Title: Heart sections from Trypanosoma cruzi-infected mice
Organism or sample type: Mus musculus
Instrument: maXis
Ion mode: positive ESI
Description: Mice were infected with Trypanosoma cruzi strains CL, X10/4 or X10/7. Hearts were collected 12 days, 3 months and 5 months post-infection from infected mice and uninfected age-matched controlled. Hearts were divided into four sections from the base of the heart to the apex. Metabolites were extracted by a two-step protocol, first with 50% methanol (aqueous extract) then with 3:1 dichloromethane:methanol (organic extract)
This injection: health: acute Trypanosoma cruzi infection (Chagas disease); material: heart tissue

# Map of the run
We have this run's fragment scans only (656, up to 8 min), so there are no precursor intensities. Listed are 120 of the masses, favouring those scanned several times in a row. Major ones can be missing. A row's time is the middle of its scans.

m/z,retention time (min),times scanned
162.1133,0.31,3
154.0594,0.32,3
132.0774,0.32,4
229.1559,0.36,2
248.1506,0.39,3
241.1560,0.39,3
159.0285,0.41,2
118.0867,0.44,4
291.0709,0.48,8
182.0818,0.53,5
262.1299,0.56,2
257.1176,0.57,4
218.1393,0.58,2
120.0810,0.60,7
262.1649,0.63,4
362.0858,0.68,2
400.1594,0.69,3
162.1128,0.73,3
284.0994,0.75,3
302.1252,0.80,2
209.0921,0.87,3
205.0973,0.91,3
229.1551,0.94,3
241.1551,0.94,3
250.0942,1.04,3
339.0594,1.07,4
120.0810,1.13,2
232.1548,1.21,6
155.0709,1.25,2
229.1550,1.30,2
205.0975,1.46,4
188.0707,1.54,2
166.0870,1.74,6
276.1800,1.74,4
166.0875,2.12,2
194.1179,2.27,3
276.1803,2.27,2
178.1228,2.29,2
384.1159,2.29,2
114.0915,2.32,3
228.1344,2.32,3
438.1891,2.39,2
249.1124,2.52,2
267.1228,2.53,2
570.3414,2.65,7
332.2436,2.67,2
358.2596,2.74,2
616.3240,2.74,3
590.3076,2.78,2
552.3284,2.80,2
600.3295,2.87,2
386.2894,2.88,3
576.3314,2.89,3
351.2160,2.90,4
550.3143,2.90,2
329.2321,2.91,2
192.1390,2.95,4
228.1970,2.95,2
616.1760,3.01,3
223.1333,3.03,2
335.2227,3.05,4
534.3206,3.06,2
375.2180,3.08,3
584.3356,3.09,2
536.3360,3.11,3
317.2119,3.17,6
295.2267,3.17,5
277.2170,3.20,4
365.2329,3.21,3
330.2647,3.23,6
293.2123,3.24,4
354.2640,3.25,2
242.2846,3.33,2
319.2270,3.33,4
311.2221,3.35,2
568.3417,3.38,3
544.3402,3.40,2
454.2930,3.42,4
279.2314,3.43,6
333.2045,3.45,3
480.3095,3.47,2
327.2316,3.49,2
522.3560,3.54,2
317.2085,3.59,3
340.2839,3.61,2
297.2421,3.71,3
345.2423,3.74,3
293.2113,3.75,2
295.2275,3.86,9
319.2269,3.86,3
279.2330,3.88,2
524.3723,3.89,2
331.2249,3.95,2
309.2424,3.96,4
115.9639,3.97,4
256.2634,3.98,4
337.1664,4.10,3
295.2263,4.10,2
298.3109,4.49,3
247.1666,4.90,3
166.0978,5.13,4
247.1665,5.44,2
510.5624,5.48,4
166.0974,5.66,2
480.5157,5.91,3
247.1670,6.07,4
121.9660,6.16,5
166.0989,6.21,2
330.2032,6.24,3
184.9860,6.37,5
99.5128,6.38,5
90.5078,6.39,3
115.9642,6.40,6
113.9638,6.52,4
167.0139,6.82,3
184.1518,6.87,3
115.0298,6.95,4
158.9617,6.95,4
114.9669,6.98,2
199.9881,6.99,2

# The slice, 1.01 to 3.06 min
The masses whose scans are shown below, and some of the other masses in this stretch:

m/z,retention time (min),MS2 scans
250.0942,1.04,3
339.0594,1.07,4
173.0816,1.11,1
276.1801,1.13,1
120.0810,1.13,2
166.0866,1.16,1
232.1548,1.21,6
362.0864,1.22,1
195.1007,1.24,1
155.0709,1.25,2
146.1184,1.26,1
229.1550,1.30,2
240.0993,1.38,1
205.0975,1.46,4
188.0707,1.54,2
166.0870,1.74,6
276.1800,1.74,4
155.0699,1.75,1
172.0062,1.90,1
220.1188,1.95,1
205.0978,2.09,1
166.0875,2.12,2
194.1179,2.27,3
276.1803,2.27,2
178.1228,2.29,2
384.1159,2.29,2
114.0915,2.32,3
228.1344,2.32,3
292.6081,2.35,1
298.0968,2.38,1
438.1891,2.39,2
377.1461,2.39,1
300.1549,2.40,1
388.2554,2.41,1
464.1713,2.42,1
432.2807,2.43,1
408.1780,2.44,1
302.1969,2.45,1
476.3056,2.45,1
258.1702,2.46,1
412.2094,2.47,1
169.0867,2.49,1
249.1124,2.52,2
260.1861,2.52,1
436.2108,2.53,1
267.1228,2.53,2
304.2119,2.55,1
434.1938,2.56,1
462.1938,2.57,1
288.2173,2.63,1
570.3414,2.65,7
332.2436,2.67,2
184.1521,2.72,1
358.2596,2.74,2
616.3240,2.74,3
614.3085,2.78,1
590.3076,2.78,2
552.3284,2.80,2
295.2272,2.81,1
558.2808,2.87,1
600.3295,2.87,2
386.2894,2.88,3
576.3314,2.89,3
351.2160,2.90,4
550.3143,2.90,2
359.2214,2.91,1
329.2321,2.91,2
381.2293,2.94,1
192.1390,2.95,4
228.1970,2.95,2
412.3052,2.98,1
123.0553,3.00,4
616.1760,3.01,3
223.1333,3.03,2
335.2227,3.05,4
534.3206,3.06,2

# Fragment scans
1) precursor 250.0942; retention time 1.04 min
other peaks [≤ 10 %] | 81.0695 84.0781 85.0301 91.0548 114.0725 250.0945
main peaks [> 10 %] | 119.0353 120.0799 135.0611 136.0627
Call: The ion is C10H12N5O3+. (p = 1.00).
Peak formulas, by exact mass: 81.0695: C6H9+ (C4H3N5O3 lost); 85.0301: C4H5O2+ (C6H7N5O lost); 91.0548: C7H7+ (C3H5N5O3 lost); 119.0353: C5H3N4+ (C5H9NO3 lost); 120.0799: C8H10N+ (C2H2N4O3 lost); 136.0627: C5H6N5+ (C5H6O3 lost); 250.0945: C10H12N5O3+ precursor

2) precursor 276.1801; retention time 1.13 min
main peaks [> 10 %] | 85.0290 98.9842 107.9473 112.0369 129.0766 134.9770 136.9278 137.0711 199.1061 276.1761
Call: Tentative composition C13H26NO5+. A better scan would help confirm this. Much of the strong signal is not assigned to this ion.

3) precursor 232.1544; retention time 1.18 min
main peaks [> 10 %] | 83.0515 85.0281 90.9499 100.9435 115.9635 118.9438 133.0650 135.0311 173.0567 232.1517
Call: Tentative composition C11H22NO4+. Much of the strong signal is not assigned to this ion.

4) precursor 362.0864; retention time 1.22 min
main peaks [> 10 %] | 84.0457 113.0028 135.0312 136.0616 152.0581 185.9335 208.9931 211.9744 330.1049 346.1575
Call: Tentative composition C11H17N5O7P+. A better scan would help confirm this. (p = 0.72).
Peak formulas, by exact mass: 84.0457: C4H6NO+
Ranked candidates for C11H16N5O7P [M+H]+: 2'-O-methyladenosine 5'-monophosphate, COC1C(O)C(COP(=O)(O)O)OC1n1cnc2c(N)ncnc21 (10%); COP(=O)(O)OCC1OC(n2cnc3c(N)ncnc32)C(O)C1O (10%); COC1C(COP(=O)(O)O)OC(n2cnc3c(N)ncnc32)C1O (6%); other (74%)

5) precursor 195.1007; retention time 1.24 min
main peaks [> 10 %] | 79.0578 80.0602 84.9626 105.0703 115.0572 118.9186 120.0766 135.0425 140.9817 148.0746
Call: Tentative formulas, best first: C11H15O3+ 0.17.

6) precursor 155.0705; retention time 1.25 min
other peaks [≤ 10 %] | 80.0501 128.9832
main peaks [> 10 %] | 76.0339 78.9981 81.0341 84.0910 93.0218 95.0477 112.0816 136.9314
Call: Ion C8H11O3+, likely [M+H]+ of C8H10O3; structure open. (p = 0.88).
Peak formulas, by exact mass: 81.0341: C5H5O+ (C3H6O2 lost); 95.0477: C6H7O+ (C2H4O2 lost)
Ranked candidates for C8H10O3 [M+H]+: Furfuryl propionate, CCC(=O)OCc1ccco1 (36%); 2-(2H-pyran-2-yloxy)propanal, CC(C=O)OC1C=CC=CO1 (12%); methyl 6-oxocyclohex-2-ene-1-carboxylate, COC(=O)C1C=CCCC1=O (in silico) (4%); other (48%)

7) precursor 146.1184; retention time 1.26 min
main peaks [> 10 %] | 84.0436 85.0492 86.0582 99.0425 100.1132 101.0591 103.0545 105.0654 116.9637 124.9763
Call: Tentative composition C7H16NO2+. (p = 0.84).
Peak formulas, by exact mass: 84.0436: C4H6NO+; 100.1132: C6H14N+ (CH2O2 lost); 101.0591: C5H9O2+ (C2H7N lost)

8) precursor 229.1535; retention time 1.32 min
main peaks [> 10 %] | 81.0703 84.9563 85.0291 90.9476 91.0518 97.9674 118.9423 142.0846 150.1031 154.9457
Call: Fragments with one fitting formula: 85.0291 C4H5O2+.

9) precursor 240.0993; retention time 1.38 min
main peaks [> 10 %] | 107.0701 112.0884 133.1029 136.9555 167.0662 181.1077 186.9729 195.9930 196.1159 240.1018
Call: Tentative composition C15H14NO2+. A better scan would help confirm this.

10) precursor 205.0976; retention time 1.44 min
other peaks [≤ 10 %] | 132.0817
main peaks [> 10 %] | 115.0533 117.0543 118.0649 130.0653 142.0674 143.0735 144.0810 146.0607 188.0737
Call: Tentative: Tryptophan (C11H12N2O2, [M+H]+), c1cccc2[nH]cc(CC(N)C(=O)O)c12, or a close isomer. (Organoheterocyclic compounds / Indoles and derivatives).
Peak formulas, by exact mass: 115.0533: C9H7+ (C2H6N2O2 lost); 118.0649: C8H8N+ (C3H5NO2 lost); 130.0653: C9H8N+ (C2H5NO2 lost); 132.0817: C9H10N+ (C2H3NO2 lost); 144.0810: C10H10N+ (CH3NO2 lost); 146.0607: C9H8NO+ (C2H5NO lost)

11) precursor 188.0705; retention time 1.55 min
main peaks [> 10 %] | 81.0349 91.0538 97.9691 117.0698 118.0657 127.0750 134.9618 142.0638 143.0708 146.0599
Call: Comes out with scan 10, and the two masses fit one molecule, C11H12N2O2, as [M+H]+ there and [M+H-NH3]+ here. That would make the ion C11H10NO2+.

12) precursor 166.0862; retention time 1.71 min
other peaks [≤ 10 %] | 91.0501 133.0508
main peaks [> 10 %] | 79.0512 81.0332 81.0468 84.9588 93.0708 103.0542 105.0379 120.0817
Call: [M+H]+ of C9H11NO2, probably Phenylalanine, NC(Cc1ccccc1)C(=O)O. (p = 0.79).
Peak formulas, by exact mass: 81.0332: C5H5O+ (C4H7NO lost); 93.0708: C7H9+ (*Cc1ccccc1); 103.0542: C8H7+ (CH5NO2 lost); 120.0817: C8H10N+ phenylalanine immonium
Ranked candidates for C9H11NO2 [M+H]+: Phenylalanine, NC(Cc1ccccc1)C(=O)O (79%); other (21%)

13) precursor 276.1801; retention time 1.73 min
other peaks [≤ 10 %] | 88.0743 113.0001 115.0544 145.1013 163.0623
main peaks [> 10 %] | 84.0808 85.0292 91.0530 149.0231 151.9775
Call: Tentatively the lipid CAR 6:0;O (C13H25NO5, [M+H]+). A better scan would help confirm this. (p = 0.54).
Peak formulas, by exact mass: 84.0808: C5H10N+ (C8H16O5 lost); 85.0292: C4H5O2+ (C9H21NO3 lost); 88.0743: C4H10NO+ (C9H16O4 lost); 91.0530: C7H7+; 115.0544: C9H7+; 145.1013: C11H13+

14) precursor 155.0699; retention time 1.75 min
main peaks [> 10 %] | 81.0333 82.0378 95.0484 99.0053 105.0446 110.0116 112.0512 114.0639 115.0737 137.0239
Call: Ion C8H11O3+, likely [M+H]+ of C8H10O3; structure open. Much of the strong signal is not assigned to this ion.

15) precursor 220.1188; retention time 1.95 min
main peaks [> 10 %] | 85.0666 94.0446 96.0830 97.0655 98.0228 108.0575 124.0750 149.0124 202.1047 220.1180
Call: [M+H]+ of C9H17NO5; best candidate, uncertain: pantothenic acid, CC(C)(CO)C(O)C(=O)NCCC(=O)O.

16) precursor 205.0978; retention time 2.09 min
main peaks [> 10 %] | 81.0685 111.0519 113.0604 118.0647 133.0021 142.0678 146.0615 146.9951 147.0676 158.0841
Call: Ion C11H13N2O2+, likely [M+H]+ of C11H12N2O2; structure open. (p = 0.86).
Peak formulas, by exact mass: 81.0685: C6H9+ (C5H4N2O2 lost); 113.0604: C6H9O2+ (C5H4N2 lost); 118.0647: C8H8N+ (C3H5NO2 lost); 146.0615: C9H8NO+ (C2H5NO lost)
Ranked candidates for C11H12N2O2 [M+H]+: Tryptophan, NC(Cc1c[nH]c2ccccc12)C(=O)O (7%); 3-amino-3-(1H-indol-2-yl)propanoic acid, NC(CC(=O)O)c1cc2ccccc2[nH]1 (6%); other (87%)

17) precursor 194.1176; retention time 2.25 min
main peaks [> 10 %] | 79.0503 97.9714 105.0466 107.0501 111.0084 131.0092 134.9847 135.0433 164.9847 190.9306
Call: The ion is C11H16NO2+. Much of the strong signal is not assigned to this ion.

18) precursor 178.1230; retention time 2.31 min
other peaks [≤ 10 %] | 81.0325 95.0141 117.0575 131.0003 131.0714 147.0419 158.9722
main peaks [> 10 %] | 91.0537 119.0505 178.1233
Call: The ion is C11H16NO+. A better scan would help confirm this. (p = 0.93).
Peak formulas, by exact mass: 81.0325: C5H5O+ (C6H11N lost); 91.0537: C7H7+ (C4H9NO lost); 119.0505: C8H7O+ (C3H9N lost); 178.1233: C11H16NO+ precursor

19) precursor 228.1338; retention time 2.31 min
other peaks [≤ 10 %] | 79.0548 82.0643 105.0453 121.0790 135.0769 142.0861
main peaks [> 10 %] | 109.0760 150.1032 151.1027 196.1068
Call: Tentative composition C10H18N3O3+. A better scan would help confirm this. (p = 0.68).
Peak formulas, by exact mass: 79.0548: C6H7+ (C4H11N3O3 lost); 82.0643: C5H8N+ (C5H10N2O3 lost); 105.0453: C6H5N2+; 109.0760: C6H9N2+ (C4H9NO3 lost); 135.0769: C4H11N2O3+ (C6H7N lost); 142.0861: C7H12NO2+ (C3H6N2O lost); 150.1032: C8H12N3+ (C2H6O3 lost); 196.1068: C9H14N3O2+ (CH4O lost)

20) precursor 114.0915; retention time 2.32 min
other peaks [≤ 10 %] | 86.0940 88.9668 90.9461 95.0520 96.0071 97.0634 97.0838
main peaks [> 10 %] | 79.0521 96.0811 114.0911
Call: The ion is C6H12NO+. A better scan would help confirm this.

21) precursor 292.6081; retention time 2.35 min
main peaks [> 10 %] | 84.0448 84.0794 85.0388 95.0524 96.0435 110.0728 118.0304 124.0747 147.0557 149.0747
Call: Fragments with one fitting formula: 85.0388 C3H5N2O+, 84.0794 C5H10N+.

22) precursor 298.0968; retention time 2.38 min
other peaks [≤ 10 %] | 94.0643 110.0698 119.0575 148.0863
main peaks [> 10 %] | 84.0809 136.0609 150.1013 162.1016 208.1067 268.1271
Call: Likely 5'-methylthioadenosine, CSCC1OC(n2cnc3c(N)ncnc32)C(O)C1O or a close isomer (C11H15N5O3S, [M+H]+). A better scan would help confirm this. (p = 0.82).
Peak formulas, by exact mass: 84.0809: C5H10N+; 94.0643: C6H8N+; 110.0698: C5H8N3+ (C6H8N2O3S lost); 136.0609: C5H6N5+ (C6H10O3S lost); 148.0863: C8H10N3+ (C3H6N2O3S lost); 150.1013: C8H12N3+ (C3H4N2O3S lost); 162.1016: C9H12N3+ (C2H4N2O3S lost); 208.1067: C10H14N3O2+ (CH2N2OS lost)
Ranked candidates for C11H15N5O3S [M+H]+: 5'-methylthioadenosine, CSCC1OC(n2cnc3c(N)ncnc32)C(O)C1O (43%); other (57%)

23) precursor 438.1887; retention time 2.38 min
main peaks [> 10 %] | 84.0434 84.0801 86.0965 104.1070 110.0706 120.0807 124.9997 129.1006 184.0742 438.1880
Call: Tentatively the lipid LPC 10:3;O2 (C18H32NO9P, [M+H]+). (p = 0.56).
Peak formulas, by exact mass: 84.0434: C4H6NO+; 84.0801: C5H10N+; 86.0965: C5H12N+; 104.1070: C5H14NO+; 120.0807: C8H10N+; 124.9997: C2H6O4P+; 438.1880: C18H33NO9P+ precursor

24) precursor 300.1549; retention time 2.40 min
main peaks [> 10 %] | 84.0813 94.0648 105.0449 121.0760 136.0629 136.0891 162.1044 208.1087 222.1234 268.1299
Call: Tentative formulas, best first: C13H22N3O5+ 0.71. If right, neutral C13H21N3O5, [M+H]+. Under C13H22N3O5+: fragment formulas: 268.1299 C12H18N3O4+, 222.1234 C11H16N3O2+, 208.1087 C10H14N3O2+, 121.0760 C7H9N2+, 105.0449 C6H5N2+, 94.0648 C6H8N+, 84.0813 C5H10N+. Precursor loses CH4O to 268.1299.

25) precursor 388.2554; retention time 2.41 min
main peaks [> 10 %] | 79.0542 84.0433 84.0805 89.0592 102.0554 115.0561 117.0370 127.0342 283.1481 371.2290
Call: Tentative composition C16H38NO9+. A better scan would help confirm this. (p = 0.72).
Peak formulas, by exact mass: 79.0542: C6H7+; 89.0592: C4H9O2+; 115.0561: C9H7+; 371.2290: C16H35O9+ (NH3 lost)

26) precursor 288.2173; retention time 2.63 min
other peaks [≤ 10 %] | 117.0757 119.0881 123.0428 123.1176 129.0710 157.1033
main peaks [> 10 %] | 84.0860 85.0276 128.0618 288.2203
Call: The ion is C15H30NO4+. (p = 0.97). Likely class: Fatty Acyls.
Peak formulas, by exact mass: 85.0276: C4H5O2+; 123.0428: C7H7O2+; 123.1176: C9H15+ (C6H15NO4 lost); 129.0710: C10H9+; 288.2203: C15H30NO4+ precursor

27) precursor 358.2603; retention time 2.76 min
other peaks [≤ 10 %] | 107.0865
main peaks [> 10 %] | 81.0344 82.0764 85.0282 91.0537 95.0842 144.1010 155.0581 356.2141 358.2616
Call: acylcarnitine; CAR 12:1;O; C19H35NO5; [M+H]+.
Peak formulas, by exact mass: 81.0344: C5H5O+; 85.0282: C4H5O2+; 91.0537: C7H7+; 95.0842: C7H11+; 107.0865: C8H11+; 144.1010: C7H14NO2+; 358.2616: C19H36NO5+ precursor

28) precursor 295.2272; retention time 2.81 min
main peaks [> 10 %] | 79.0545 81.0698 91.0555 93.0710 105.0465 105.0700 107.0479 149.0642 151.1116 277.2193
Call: The ion is C18H31O3+. (p = 0.98).
Peak formulas, by exact mass: 79.0545: C6H7+; 81.0698: C6H9+; 91.0555: C7H7+; 93.0710: C7H9+; 105.0700: C8H9+ (C10H22O3 lost); 107.0479: C7H7O+ (C11H24O2 lost); 151.1116: C10H15O+ (C8H16O2 lost); 277.2193: C18H29O2+ (H2O lost)

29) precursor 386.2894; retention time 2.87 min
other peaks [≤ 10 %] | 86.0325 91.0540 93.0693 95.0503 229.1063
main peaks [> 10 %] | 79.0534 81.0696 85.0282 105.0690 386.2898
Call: acylcarnitine; CAR 14:1;O; C21H39NO5; [M+H]+.
Peak formulas, by exact mass: 79.0534: C6H7+; 81.0696: C6H9+; 85.0282: C4H5O2+; 91.0540: C7H7+; 93.0693: C7H9+; 95.0503: C6H7O+; 105.0690: C8H9+; 229.1063: C11H17O5+ (C10H23N lost); 386.2898: C21H40NO5+ precursor

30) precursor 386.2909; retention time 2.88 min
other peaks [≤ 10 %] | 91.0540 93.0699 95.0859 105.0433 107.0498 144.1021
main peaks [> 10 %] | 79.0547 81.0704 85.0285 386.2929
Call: CAR 14:1;O, C21H39NO5, [M+H]+; acylcarnitine by its class-specific fragments. Only the carbons, unsaturation and extra oxygens of the chain are known.
Peak formulas, by exact mass: 79.0547: C6H7+; 81.0704: C6H9+; 85.0285: C4H5O2+; 91.0540: C7H7+; 93.0699: C7H9+; 95.0859: C7H11+; 107.0498: C7H7O+; 144.1021: C7H14NO2+; 386.2929: C21H40NO5+ precursor

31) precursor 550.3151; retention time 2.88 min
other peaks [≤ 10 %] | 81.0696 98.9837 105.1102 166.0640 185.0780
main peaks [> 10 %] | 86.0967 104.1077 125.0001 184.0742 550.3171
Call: The ion is C26H49NO9P+. (p = 0.93). Likely class: Glycerophospholipids.
Peak formulas, by exact mass: 86.0967: C5H12N+; 104.1077: C5H14NO+; 125.0001: C2H6O4P+; 550.3171: C26H49NO9P+ precursor

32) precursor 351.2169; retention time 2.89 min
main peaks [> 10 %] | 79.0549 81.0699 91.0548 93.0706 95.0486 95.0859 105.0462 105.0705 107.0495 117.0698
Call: The ion is C18H32NaO5+. Another ion of the same compound would help confirm this. (p = 0.94).
Peak formulas, by exact mass: 79.0549: C6H7+; 81.0699: C6H9+; 91.0548: C7H7+; 93.0706: C7H9+; 95.0859: C7H11+; 105.0705: C8H9+; 107.0495: C7H7O+; 117.0698: C9H9+

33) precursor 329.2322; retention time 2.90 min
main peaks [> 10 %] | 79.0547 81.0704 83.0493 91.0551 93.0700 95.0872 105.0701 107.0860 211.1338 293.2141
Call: The ion is C18H33O5+. (p = 0.99).
Peak formulas, by exact mass: 79.0547: C6H7+; 81.0704: C6H9+; 83.0493: C5H7O+; 91.0551: C7H7+; 93.0700: C7H9+; 95.0872: C7H11+; 105.0701: C8H9+; 107.0860: C8H11+; 211.1338: C12H19O3+ (C6H14O2 lost); 293.2141: C18H29O3+ (2 H2O lost)

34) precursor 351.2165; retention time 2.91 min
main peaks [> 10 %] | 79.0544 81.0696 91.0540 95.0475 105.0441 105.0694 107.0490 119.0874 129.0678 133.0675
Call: The ion is C18H32NaO5+. Another ion of the same compound would help confirm this. (p = 0.97).
Peak formulas, by exact mass: 79.0544: C6H7+; 81.0696: C6H9+; 91.0540: C7H7+; 107.0490: C7H7O+; 119.0874: C9H11+

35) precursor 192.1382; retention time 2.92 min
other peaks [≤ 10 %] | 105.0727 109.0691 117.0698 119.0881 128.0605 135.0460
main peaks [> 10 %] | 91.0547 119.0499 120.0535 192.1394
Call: The ion is C12H18NO+. (p = 1.00). Likely class: Benzene and substituted derivatives.
Peak formulas, by exact mass: 91.0547: C7H7+ (C5H11NO lost); 117.0698: C9H9+ (C3H9NO lost); 119.0499: C8H7O+ (C4H11N lost); 192.1394: C12H18NO+ precursor

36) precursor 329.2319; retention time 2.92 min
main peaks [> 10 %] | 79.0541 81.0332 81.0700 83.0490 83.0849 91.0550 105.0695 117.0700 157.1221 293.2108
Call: The ion is C18H33O5+. (p = 0.99).
Peak formulas, by exact mass: 79.0541: C6H7+; 81.0332: C5H5O+; 81.0700: C6H9+; 83.0490: C5H7O+; 83.0849: C6H11+; 91.0550: C7H7+; 105.0695: C8H9+; 117.0700: C9H9+; 157.1221: C9H17O2+ (C9H16O3 lost); 293.2108: C18H29O3+ (2 H2O lost)

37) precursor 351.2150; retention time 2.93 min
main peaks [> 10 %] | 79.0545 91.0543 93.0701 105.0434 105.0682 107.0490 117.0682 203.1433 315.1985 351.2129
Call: The ion is C18H32NaO5+. Another ion of the same compound would help confirm this. (p = 0.97).
Peak formulas, by exact mass: 79.0545: C6H7+; 91.0543: C7H7+; 93.0701: C7H9+; 107.0490: C7H7O+; 203.1433: C12H20NaO+ (C6H12O4 lost); 351.2129: C18H32NaO5+ precursor

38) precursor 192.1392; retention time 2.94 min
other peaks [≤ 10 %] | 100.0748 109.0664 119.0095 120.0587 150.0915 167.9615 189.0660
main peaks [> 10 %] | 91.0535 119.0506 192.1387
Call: The ion is C12H18NO+. (p = 1.00). Likely class: Benzene and substituted derivatives.
Peak formulas, by exact mass: 91.0535: C7H7+ (C5H11NO lost); 109.0664: C7H9O+ (C5H9N lost); 119.0506: C8H7O+ (C4H11N lost); 150.0915: C9H12NO+ (C3H6 lost); 192.1387: C12H18NO+ precursor

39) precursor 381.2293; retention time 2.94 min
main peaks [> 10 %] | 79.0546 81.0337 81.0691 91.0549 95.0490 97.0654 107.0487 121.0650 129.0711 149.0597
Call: The ion is C21H33O6+. (p = 0.97).
Peak formulas, by exact mass: 79.0546: C6H7+; 81.0337: C5H5O+; 81.0691: C6H9+; 91.0549: C7H7+; 95.0490: C6H7O+; 97.0654: C6H9O+; 107.0487: C7H7O+; 121.0650: C8H9O+; 129.0711: C10H9+; 149.0597: C9H9O2+

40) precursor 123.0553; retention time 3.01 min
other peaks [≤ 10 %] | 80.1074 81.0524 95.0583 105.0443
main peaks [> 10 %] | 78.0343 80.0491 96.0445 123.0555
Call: [M+H]+ of C6H6N2O: Nicotinamide, NC(=O)c1cccnc1. (p = 0.90). Likely class: Pyridines and derivatives.
Peak formulas, by exact mass: 78.0343: C5H4N+ (CH3NO lost); 80.0491: C5H6N+ (HNCO lost); 96.0445: C5H6NO+ (HCN lost); 123.0555: C6H7N2O+ precursor
Ranked candidates for C6H6N2O [M+H]+: Nicotinamide, NC(=O)c1cccnc1 (90%); other (10%)

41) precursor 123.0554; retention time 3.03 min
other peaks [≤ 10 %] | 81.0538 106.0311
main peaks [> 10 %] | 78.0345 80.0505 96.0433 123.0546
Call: [M+H]+ of C6H6N2O: Nicotinamide, NC(=O)c1cccnc1. (p = 0.91). Likely class: Pyridines and derivatives.
Peak formulas, by exact mass: 78.0345: C5H4N+ (CH3NO lost); 80.0505: C5H6N+ (HNCO lost); 96.0433: C5H6NO+ (HCN lost); 123.0546: C6H7N2O+ precursor
Ranked candidates for C6H6N2O [M+H]+: Nicotinamide, NC(=O)c1cccnc1 (91%); other (9%)

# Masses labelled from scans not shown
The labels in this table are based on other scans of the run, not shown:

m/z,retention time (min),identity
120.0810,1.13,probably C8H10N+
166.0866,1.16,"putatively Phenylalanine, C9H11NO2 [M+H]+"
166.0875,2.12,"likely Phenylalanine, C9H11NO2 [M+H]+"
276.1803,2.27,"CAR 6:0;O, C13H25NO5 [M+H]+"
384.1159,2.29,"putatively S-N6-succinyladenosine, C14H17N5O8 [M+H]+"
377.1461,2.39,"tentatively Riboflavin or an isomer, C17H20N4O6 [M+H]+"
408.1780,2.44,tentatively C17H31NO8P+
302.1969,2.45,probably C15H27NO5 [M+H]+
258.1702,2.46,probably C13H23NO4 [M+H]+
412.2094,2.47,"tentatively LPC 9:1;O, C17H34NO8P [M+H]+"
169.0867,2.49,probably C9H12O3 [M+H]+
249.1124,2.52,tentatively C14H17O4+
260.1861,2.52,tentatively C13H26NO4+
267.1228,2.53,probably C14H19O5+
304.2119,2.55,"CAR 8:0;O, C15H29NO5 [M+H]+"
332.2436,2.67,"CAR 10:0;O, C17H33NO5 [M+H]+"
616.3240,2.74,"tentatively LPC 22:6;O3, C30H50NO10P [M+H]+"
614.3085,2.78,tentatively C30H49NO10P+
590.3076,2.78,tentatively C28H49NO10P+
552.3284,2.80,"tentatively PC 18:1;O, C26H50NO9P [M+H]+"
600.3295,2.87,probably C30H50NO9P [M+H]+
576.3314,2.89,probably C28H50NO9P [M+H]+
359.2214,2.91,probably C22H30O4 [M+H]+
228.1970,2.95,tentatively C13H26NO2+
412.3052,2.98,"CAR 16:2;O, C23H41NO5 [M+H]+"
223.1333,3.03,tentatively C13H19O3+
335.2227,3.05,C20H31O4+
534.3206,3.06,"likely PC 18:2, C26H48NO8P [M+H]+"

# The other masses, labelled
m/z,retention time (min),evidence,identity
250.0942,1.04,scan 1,C10H12N5O3+
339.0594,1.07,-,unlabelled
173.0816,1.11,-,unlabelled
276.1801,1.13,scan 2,tentatively C13H26NO5+ (the spectrum may be mixed)
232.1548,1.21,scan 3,tentatively C11H22NO4+ (the spectrum may be mixed)
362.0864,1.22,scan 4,tentatively C11H17N5O7P+
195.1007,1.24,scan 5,unlabelled
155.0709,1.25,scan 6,probably C8H10O3 [M+H]+
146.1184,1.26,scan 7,tentatively C7H16NO2+
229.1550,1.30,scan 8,unlabelled
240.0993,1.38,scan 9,tentatively C15H14NO2+
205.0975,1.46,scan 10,"tentatively Tryptophan or an isomer, C11H12N2O2 [M+H]+"
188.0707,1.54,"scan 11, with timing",probably [M+H-NH3]+ of the molecule that gives 205.0975 (tentatively Tryptophan or an isomer)
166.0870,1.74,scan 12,"likely Phenylalanine, C9H11NO2 [M+H]+"
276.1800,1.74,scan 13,"tentatively CAR 6:0;O, C13H25NO5 [M+H]+"
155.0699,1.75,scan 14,probably C8H10O3 [M+H]+ (the spectrum may be mixed)
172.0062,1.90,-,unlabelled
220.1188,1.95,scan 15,"tentatively pantothenic acid, C9H17NO5 [M+H]+"
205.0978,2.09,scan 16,probably C11H12N2O2 [M+H]+
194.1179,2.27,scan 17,probably C11H16NO2+ (the spectrum may be mixed)
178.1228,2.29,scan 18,probably C11H16NO+
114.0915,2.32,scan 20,probably C6H12NO+
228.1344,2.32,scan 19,tentatively C10H18N3O3+
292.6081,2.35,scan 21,unlabelled
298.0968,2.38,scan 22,"likely 5'-methylthioadenosine or an isomer, C11H15N5O3S [M+H]+"
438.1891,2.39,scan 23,"tentatively LPC 10:3;O2, C18H32NO9P [M+H]+"
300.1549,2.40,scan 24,unlabelled
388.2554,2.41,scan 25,tentatively C16H38NO9+
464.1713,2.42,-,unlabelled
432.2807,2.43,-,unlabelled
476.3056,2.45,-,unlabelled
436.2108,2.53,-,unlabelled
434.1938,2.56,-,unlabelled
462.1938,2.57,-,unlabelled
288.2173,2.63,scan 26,C15H30NO4+
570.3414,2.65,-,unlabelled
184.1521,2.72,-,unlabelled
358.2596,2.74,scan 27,"CAR 12:1;O, C19H35NO5 [M+H]+"
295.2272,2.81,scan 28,C18H31O3+
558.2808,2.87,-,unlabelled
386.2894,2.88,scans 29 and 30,"CAR 14:1;O, C21H39NO5 [M+H]+"
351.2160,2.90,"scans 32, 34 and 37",probably C18H32NaO5+
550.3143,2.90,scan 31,C26H49NO9P+
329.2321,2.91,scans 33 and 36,C18H33O5+
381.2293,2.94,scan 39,C21H33O6+
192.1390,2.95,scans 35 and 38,C12H18NO+
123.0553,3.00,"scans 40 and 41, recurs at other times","Nicotinamide, C6H6N2O [M+H]+ (perhaps background, or a peak's tail)"
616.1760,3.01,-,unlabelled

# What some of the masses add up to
- At 1.46 min, 2 masses probably come from one molecule, tentatively Tryptophan or an isomer (C11H12N2O2): 205.0975 [M+H]+ and 188.0707 [M+H-NH3]+.